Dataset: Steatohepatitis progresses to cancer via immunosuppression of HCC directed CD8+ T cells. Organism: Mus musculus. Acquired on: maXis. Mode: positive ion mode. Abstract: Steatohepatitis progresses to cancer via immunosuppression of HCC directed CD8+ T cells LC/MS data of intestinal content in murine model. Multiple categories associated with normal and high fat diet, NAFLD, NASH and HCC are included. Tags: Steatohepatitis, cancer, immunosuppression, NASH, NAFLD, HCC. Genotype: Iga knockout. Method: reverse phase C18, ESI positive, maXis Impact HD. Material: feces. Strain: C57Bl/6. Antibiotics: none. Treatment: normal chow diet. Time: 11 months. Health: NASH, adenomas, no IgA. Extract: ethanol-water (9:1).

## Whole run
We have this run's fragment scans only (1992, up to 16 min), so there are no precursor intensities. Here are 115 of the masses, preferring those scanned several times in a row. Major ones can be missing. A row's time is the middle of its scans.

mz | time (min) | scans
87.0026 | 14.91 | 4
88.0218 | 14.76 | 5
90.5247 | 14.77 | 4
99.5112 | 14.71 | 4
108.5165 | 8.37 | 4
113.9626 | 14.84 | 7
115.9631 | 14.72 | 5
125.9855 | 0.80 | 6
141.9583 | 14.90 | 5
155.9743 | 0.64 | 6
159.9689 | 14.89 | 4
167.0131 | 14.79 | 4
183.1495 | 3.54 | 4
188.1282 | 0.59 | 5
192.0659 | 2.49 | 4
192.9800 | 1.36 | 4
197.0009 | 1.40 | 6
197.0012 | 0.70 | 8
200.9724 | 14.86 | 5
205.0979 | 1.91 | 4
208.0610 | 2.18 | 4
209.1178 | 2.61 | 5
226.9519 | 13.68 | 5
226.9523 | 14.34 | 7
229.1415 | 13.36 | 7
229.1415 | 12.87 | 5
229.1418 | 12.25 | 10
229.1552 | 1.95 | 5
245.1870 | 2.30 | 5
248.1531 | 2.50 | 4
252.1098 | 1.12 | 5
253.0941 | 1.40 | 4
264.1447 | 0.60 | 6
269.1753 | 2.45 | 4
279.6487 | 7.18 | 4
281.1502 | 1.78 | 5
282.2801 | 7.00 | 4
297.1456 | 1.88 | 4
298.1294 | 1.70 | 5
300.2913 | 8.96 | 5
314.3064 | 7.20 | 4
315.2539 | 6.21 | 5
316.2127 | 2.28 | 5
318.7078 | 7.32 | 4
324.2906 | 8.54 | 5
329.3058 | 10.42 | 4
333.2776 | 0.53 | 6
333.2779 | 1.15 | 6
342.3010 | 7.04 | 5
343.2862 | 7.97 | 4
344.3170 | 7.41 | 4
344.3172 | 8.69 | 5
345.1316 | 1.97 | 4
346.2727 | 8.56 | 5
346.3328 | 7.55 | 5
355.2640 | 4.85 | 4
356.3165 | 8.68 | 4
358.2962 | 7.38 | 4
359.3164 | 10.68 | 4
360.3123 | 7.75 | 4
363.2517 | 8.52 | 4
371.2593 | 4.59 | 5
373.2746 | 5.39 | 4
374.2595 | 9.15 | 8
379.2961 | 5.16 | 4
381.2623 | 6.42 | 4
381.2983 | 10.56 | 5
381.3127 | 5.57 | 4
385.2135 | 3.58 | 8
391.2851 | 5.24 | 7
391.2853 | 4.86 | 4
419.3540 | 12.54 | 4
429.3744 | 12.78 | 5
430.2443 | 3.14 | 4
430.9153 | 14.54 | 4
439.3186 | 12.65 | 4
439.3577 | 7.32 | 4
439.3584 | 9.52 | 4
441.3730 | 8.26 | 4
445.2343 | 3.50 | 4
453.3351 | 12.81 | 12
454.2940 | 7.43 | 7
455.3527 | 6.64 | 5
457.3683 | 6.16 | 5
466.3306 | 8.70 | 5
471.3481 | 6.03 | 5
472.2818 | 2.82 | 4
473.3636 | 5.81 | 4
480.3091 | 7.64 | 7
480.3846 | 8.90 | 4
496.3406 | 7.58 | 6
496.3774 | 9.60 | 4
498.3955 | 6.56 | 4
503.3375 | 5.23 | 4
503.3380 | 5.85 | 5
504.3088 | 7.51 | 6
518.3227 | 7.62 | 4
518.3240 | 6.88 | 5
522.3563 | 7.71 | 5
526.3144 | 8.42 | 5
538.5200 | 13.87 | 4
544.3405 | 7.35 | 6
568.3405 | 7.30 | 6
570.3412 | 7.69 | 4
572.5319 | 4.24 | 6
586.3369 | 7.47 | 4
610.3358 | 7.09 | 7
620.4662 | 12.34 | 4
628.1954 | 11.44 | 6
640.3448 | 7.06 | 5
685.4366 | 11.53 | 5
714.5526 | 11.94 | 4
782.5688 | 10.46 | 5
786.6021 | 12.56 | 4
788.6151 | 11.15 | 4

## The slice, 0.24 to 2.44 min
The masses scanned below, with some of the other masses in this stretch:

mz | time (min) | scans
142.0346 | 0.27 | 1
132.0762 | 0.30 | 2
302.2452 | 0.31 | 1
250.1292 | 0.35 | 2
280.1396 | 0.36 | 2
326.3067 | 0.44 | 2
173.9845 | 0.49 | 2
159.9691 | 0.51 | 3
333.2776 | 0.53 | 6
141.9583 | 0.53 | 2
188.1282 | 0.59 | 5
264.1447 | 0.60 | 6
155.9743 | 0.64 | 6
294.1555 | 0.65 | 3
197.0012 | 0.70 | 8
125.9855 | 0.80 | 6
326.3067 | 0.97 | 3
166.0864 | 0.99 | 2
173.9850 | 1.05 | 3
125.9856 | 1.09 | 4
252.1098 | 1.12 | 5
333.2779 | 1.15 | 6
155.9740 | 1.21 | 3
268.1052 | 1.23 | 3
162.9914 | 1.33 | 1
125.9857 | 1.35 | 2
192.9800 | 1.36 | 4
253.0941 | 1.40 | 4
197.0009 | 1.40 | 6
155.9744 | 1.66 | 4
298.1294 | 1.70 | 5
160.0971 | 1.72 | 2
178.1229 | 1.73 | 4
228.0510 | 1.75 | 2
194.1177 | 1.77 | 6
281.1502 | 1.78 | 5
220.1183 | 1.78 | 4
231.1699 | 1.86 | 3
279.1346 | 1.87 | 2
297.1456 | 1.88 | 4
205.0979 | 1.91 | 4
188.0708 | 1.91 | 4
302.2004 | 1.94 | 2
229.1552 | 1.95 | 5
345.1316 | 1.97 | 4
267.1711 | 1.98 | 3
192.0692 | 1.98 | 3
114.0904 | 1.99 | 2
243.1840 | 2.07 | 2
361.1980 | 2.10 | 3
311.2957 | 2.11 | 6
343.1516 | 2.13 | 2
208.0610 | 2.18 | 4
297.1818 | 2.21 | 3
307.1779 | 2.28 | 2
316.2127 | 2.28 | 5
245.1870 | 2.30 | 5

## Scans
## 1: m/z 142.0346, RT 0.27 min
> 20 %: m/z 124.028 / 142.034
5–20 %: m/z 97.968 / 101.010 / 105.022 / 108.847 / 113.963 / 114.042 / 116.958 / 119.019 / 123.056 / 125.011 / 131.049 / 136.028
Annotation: Likely magnesium adduct ion: MgC4H8NO3+. A better scan would help confirm this. Estimated probability 0.93.

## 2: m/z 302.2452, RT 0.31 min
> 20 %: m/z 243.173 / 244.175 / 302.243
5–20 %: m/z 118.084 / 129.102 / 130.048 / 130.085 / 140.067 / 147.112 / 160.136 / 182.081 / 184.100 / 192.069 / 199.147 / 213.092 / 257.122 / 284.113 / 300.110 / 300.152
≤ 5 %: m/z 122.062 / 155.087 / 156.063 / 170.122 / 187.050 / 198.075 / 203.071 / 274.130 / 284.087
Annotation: Mass differences fit C3H9N to 243.173. By mass alone: 147.112 C6H15N2O2+. No confident formula. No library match.

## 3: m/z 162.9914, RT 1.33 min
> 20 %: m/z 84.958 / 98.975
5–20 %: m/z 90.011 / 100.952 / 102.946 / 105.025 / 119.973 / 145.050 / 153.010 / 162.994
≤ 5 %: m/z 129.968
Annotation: Likely inorganic or metal-containing ion. A better scan would help confirm this. Estimated probability 0.74.

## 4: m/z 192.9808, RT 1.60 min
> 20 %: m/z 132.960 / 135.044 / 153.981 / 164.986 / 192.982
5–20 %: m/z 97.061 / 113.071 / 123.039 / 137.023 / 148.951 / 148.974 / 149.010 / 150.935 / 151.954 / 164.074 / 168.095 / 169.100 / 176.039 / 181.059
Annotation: Mass differences fit CO to 164.986, C3H6 to 150.935, C2H4O2 to 132.960. No confident formula. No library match.

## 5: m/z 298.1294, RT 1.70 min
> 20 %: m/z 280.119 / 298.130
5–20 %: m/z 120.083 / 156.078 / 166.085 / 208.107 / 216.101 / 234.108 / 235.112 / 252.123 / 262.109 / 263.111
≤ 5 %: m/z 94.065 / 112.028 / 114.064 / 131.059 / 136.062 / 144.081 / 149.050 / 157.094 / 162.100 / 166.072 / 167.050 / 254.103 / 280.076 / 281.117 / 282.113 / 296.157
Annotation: Tentative composition C14H20NO6+. A better scan would help confirm this. Estimated probability 0.80.
Annotated peaks:
298.130 C14H20NO6+ precursor
280.119 C14H18NO5+ (H2O lost)
262.109 C14H16NO4+ (2 H2O lost)
252.123 C13H18NO4+ (CH2O2 lost)
216.101 C13H14NO2+
166.085 C9H12NO2+
166.072 C5H12NO5+
144.081 C10H10N+
Ranked candidates for C14H19NO6 [M+H]+:
COc1ccc(C=NC2C(O)OC(CO)C(O)C2O)cc1, p=0.11
CC1=C(C(=O)O)C(CCCCC(=O)O)C(C(=O)O)=C(C)N1, p=0.03
other, p=0.86

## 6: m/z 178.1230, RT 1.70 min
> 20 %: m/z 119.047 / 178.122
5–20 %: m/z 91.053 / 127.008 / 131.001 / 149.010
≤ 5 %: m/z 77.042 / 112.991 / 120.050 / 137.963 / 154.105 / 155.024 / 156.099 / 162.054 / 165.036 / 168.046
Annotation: Tentative composition C11H16NO+. A better scan would help confirm this.

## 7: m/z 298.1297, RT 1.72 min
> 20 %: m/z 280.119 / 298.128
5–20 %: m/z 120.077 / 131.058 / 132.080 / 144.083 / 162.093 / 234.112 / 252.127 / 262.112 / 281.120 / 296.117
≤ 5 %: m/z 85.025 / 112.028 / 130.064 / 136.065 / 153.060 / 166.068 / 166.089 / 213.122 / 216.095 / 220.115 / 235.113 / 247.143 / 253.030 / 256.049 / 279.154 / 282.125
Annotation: Ion C14H20NO6+, likely [M+H]+ of C14H19NO6; structure open. A better scan would help confirm this. Estimated probability 0.92.
Annotated peaks:
298.128 C14H20NO6+ precursor
280.119 C14H18NO5+ (H2O lost)
234.112 C13H16NO3+ (CH2O2 + H2O lost)
132.080 C9H10N+
Ranked candidates for C14H19NO6 [M+H]+:
O=C(O)C(Cc1ccccc1)NCC(=O)C(O)C(O)CO, p=0.13
other, p=0.87

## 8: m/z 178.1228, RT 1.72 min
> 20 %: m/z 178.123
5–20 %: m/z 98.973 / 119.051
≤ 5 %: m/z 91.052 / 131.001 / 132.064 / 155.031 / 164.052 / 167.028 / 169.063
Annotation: Tentative composition C11H16NO+.

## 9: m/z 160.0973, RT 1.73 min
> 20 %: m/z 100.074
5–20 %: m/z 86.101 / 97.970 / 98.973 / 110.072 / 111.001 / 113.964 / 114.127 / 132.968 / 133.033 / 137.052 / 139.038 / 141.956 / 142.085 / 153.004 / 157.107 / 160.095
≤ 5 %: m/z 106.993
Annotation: Ion C7H14NO3+, likely [M+H]+ of C7H13NO3; structure open. A better scan would help confirm this. Estimated probability 0.79.
Annotated peaks:
142.085 C7H12NO2+ (H2O lost)
100.074 C5H10NO+ (C2H4O2 lost)
Ranked candidates for C7H13NO3 [M+H]+:
C2:0 N-Acyl 5-aminovaleric acid, CC(=O)NCCCCC(=O)O, p=0.24
other, p=0.76

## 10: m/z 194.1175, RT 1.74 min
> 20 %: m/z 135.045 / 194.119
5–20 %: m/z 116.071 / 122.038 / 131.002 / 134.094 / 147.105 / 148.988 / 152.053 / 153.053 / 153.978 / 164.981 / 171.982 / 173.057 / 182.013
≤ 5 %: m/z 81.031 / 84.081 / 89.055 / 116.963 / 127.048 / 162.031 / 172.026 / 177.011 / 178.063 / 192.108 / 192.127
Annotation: Ion C11H16NO2+, likely [M+H]+ of C11H15NO2; structure open.

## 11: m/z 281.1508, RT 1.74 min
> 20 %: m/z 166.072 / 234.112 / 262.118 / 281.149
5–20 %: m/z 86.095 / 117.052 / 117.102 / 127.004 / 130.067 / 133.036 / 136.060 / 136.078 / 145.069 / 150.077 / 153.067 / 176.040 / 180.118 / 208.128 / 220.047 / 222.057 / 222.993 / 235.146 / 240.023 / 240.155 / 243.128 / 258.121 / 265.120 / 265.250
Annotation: Ion formula C14H21N2O4+; adduct and structure open. A better scan would help confirm this.

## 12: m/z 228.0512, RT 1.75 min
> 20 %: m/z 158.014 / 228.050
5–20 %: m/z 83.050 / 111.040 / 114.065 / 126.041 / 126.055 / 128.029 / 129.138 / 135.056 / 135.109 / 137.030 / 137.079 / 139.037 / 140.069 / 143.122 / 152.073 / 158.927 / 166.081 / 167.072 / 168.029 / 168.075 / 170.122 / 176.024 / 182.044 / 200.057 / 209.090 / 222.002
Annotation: Ion formula C9H10NO6+; adduct and structure open. A better scan would help confirm this.

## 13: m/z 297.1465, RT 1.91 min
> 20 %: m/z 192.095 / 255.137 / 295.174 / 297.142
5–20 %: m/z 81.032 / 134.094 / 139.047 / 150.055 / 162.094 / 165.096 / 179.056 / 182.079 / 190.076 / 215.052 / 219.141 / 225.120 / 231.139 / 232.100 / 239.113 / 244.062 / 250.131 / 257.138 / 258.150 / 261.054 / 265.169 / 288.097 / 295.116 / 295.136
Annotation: Tentative composition C14H21N2O5+. A better scan would help confirm this. Much of the strong signal is not assigned to this ion.

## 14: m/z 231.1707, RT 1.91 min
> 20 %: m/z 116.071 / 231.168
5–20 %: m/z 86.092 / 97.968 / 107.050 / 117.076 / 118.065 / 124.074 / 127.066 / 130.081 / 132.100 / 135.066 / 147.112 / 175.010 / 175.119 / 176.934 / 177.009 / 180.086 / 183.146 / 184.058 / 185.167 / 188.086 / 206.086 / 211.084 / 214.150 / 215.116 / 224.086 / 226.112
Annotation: Tentative composition C11H23N2O3+.

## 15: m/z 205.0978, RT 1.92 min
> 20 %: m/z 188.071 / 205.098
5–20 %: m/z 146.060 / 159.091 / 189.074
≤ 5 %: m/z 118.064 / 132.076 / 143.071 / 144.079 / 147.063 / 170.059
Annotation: Putatively Tryptophan (C11H12N2O2, [M+H]+): NC(Cc1c[nH]c2ccccc12)C(=O)O Ambiguous: O=C(O)CNCc1c[nH]c2ccccc12 fits too. (Organoheterocyclic compounds > Indoles and derivatives).
Annotated peaks:
205.098 C11H13N2O2+ precursor
188.071 C11H10NO2+ (NH3 lost)
170.059 C11H8NO+ (H2O + NH3 lost)
159.091 C10H11N2+ (CH2O2 lost)
146.060 C9H8NO+ (C2H5NO lost)
118.064 C8H8N+ (C3H5NO2 lost)

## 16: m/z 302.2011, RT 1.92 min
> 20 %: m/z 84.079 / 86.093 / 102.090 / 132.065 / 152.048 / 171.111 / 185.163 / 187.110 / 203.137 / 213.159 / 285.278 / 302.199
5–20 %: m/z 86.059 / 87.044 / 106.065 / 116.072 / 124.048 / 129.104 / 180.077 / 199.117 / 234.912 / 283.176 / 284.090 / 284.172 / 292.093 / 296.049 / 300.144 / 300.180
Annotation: By mass alone: 87.044 C4H7O2+, 86.059 C4H8NO+. No confident formula. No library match.

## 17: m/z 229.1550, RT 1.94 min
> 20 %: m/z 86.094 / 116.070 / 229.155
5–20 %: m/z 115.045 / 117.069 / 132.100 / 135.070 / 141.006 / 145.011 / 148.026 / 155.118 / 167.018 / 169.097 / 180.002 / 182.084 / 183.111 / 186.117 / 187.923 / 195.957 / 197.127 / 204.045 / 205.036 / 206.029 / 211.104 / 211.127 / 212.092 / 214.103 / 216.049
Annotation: Ion C11H21N2O3+, likely [M+H]+ of C11H20N2O3; structure open. Estimated probability 0.86. Likely class: Carboxylic acids and derivatives.
Annotated peaks:
229.155 C11H21N2O3+ precursor
197.127 C10H17N2O2+ (CH4O lost)
183.111 C9H15N2O2+ (C2H6O lost)
169.097 C8H13N2O2+ (C3H8O lost)
155.118 C8H15N2O+ (C3H6O2 lost)
117.069 C9H9+
116.070 C5H10NO2+

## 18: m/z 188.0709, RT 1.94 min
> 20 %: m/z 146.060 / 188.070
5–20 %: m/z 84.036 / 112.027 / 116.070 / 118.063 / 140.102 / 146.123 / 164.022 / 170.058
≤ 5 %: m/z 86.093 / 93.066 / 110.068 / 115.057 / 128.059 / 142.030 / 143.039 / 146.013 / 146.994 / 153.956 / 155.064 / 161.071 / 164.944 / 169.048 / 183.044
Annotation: Appears at about the same time as scan 15, and the two masses fit one molecule, C11H12N2O2, as [M+H]+ there and [M+H-NH3]+ here. That would make the ion C11H10NO2+.

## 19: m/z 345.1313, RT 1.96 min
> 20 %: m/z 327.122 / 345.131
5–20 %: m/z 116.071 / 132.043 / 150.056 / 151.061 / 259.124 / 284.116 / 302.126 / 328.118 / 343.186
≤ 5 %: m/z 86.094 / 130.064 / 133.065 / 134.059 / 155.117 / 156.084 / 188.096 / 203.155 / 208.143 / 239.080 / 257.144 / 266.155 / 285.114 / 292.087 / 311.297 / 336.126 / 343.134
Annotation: Mass differences fit H2O to 327.122, HNCO to 302.126. By mass alone: 116.071 C5H10NO2+. No confident formula. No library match.

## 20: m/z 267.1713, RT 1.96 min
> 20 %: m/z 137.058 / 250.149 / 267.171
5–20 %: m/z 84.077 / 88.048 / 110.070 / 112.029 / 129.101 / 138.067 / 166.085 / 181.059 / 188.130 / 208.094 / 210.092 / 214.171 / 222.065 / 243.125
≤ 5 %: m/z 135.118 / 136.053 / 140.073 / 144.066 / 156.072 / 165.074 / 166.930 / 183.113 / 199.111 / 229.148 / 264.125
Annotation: Ion formula C14H23N2O3+; adduct and structure open. A better scan would help confirm this. Estimated probability 0.90.
Annotated peaks:
267.171 C14H23N2O3+ precursor
208.094 C11H14NO3+ (C3H9N lost)
188.130 C9H18NO3+ (C5H5N lost)
183.113 C9H15N2O2+ (C5H8O lost)
181.059 C8H9N2O3+ (C6H14 lost)
166.085 C9H12NO2+
144.066 C6H10NO3+
137.058 C8H9O2+
135.118 C10H15+
129.101 C6H13N2O+
Ranked candidates for C14H22N2O3 [M+H]+:
COc1cc(CCC(=O)NCCCCN)ccc1O, p=0.11
other, p=0.89

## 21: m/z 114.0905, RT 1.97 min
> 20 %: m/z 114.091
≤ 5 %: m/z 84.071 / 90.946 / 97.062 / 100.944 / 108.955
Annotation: Ion formula C6H12NO+; adduct and structure open. A better scan would help confirm this.

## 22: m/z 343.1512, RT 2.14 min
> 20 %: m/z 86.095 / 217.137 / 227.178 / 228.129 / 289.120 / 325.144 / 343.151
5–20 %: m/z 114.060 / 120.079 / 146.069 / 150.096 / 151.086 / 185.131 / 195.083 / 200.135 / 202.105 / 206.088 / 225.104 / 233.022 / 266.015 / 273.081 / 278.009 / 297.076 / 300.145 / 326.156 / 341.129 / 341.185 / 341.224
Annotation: Mass differences fit HNCO to 300.145, 3 H2O to 289.120. By mass alone: 86.095 C5H12N+. No confident formula. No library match.

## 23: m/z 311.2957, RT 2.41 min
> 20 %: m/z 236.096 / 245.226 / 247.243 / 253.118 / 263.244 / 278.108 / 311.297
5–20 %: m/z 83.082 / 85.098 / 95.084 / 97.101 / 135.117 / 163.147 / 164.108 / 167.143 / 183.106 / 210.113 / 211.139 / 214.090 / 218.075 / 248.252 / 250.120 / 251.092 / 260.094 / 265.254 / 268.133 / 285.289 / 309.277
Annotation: Tentatively the lipid FA 18:1 ethyl ester (C20H38O2, [M+H]+).

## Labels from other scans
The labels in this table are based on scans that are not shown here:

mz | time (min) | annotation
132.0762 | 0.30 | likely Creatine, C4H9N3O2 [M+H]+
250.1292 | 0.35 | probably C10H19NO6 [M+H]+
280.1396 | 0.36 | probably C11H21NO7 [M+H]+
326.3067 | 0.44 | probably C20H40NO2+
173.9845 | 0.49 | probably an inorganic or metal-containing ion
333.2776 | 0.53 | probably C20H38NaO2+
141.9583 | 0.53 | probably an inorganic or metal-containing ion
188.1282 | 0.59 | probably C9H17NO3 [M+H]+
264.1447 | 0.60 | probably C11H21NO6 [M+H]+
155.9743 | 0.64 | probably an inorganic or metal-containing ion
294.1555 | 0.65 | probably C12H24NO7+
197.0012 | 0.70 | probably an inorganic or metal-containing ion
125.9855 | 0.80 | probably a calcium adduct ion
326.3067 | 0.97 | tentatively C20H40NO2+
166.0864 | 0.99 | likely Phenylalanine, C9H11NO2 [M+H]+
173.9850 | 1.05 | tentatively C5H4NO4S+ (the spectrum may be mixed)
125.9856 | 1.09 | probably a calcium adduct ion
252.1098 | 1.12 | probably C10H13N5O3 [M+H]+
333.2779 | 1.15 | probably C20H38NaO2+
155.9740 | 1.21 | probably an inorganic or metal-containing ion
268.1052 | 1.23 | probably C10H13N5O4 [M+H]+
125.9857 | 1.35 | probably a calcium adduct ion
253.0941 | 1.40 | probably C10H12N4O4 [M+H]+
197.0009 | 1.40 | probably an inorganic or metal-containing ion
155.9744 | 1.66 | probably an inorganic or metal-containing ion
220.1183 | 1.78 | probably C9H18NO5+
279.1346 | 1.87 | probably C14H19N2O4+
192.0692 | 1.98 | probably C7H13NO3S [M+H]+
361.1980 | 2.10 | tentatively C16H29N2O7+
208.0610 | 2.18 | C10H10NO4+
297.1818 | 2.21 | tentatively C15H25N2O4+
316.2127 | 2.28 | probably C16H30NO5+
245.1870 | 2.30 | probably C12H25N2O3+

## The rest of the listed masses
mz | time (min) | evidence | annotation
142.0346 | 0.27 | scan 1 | probably a magnesium adduct ion
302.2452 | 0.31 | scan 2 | not assigned
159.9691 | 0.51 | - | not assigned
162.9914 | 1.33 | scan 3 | probably an inorganic or metal-containing ion
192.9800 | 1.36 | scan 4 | not assigned
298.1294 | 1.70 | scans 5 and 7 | probably C14H19NO6 [M+H]+
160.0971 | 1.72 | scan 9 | probably C7H13NO3 [M+H]+
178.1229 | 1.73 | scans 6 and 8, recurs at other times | tentatively C11H16NO+ (perhaps background, or a peak's tail)
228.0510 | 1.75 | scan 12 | probably C9H10NO6+
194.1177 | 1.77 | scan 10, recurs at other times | probably C11H15NO2 [M+H]+ (perhaps background, or a peak's tail)
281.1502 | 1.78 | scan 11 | probably C14H21N2O4+
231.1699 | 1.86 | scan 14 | tentatively C11H23N2O3+
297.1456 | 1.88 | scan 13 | tentatively C14H21N2O5+ (the spectrum may be mixed)
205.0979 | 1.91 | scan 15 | putatively Tryptophan or an isomer, C11H12N2O2 [M+H]+
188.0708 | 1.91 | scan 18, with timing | probably [M+H-NH3]+ of the molecule that gives 205.0979 (putatively Tryptophan or an isomer)
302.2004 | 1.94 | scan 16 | not assigned
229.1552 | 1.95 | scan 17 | probably C11H20N2O3 [M+H]+
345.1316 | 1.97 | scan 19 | not assigned
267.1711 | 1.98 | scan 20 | probably C14H23N2O3+
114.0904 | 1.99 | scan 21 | probably C6H12NO+
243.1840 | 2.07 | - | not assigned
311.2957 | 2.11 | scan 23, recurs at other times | tentatively FA 18:1 ethyl ester, C20H38O2 [M+H]+ (perhaps background, or a peak's tail)
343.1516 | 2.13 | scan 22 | not assigned
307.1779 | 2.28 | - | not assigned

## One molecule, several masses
- At 1.91 min, 2 masses probably come from one molecule, putatively Tryptophan or an isomer (C11H12N2O2): 205.0979 [M+H]+ and 188.0708 [M+H-NH3]+.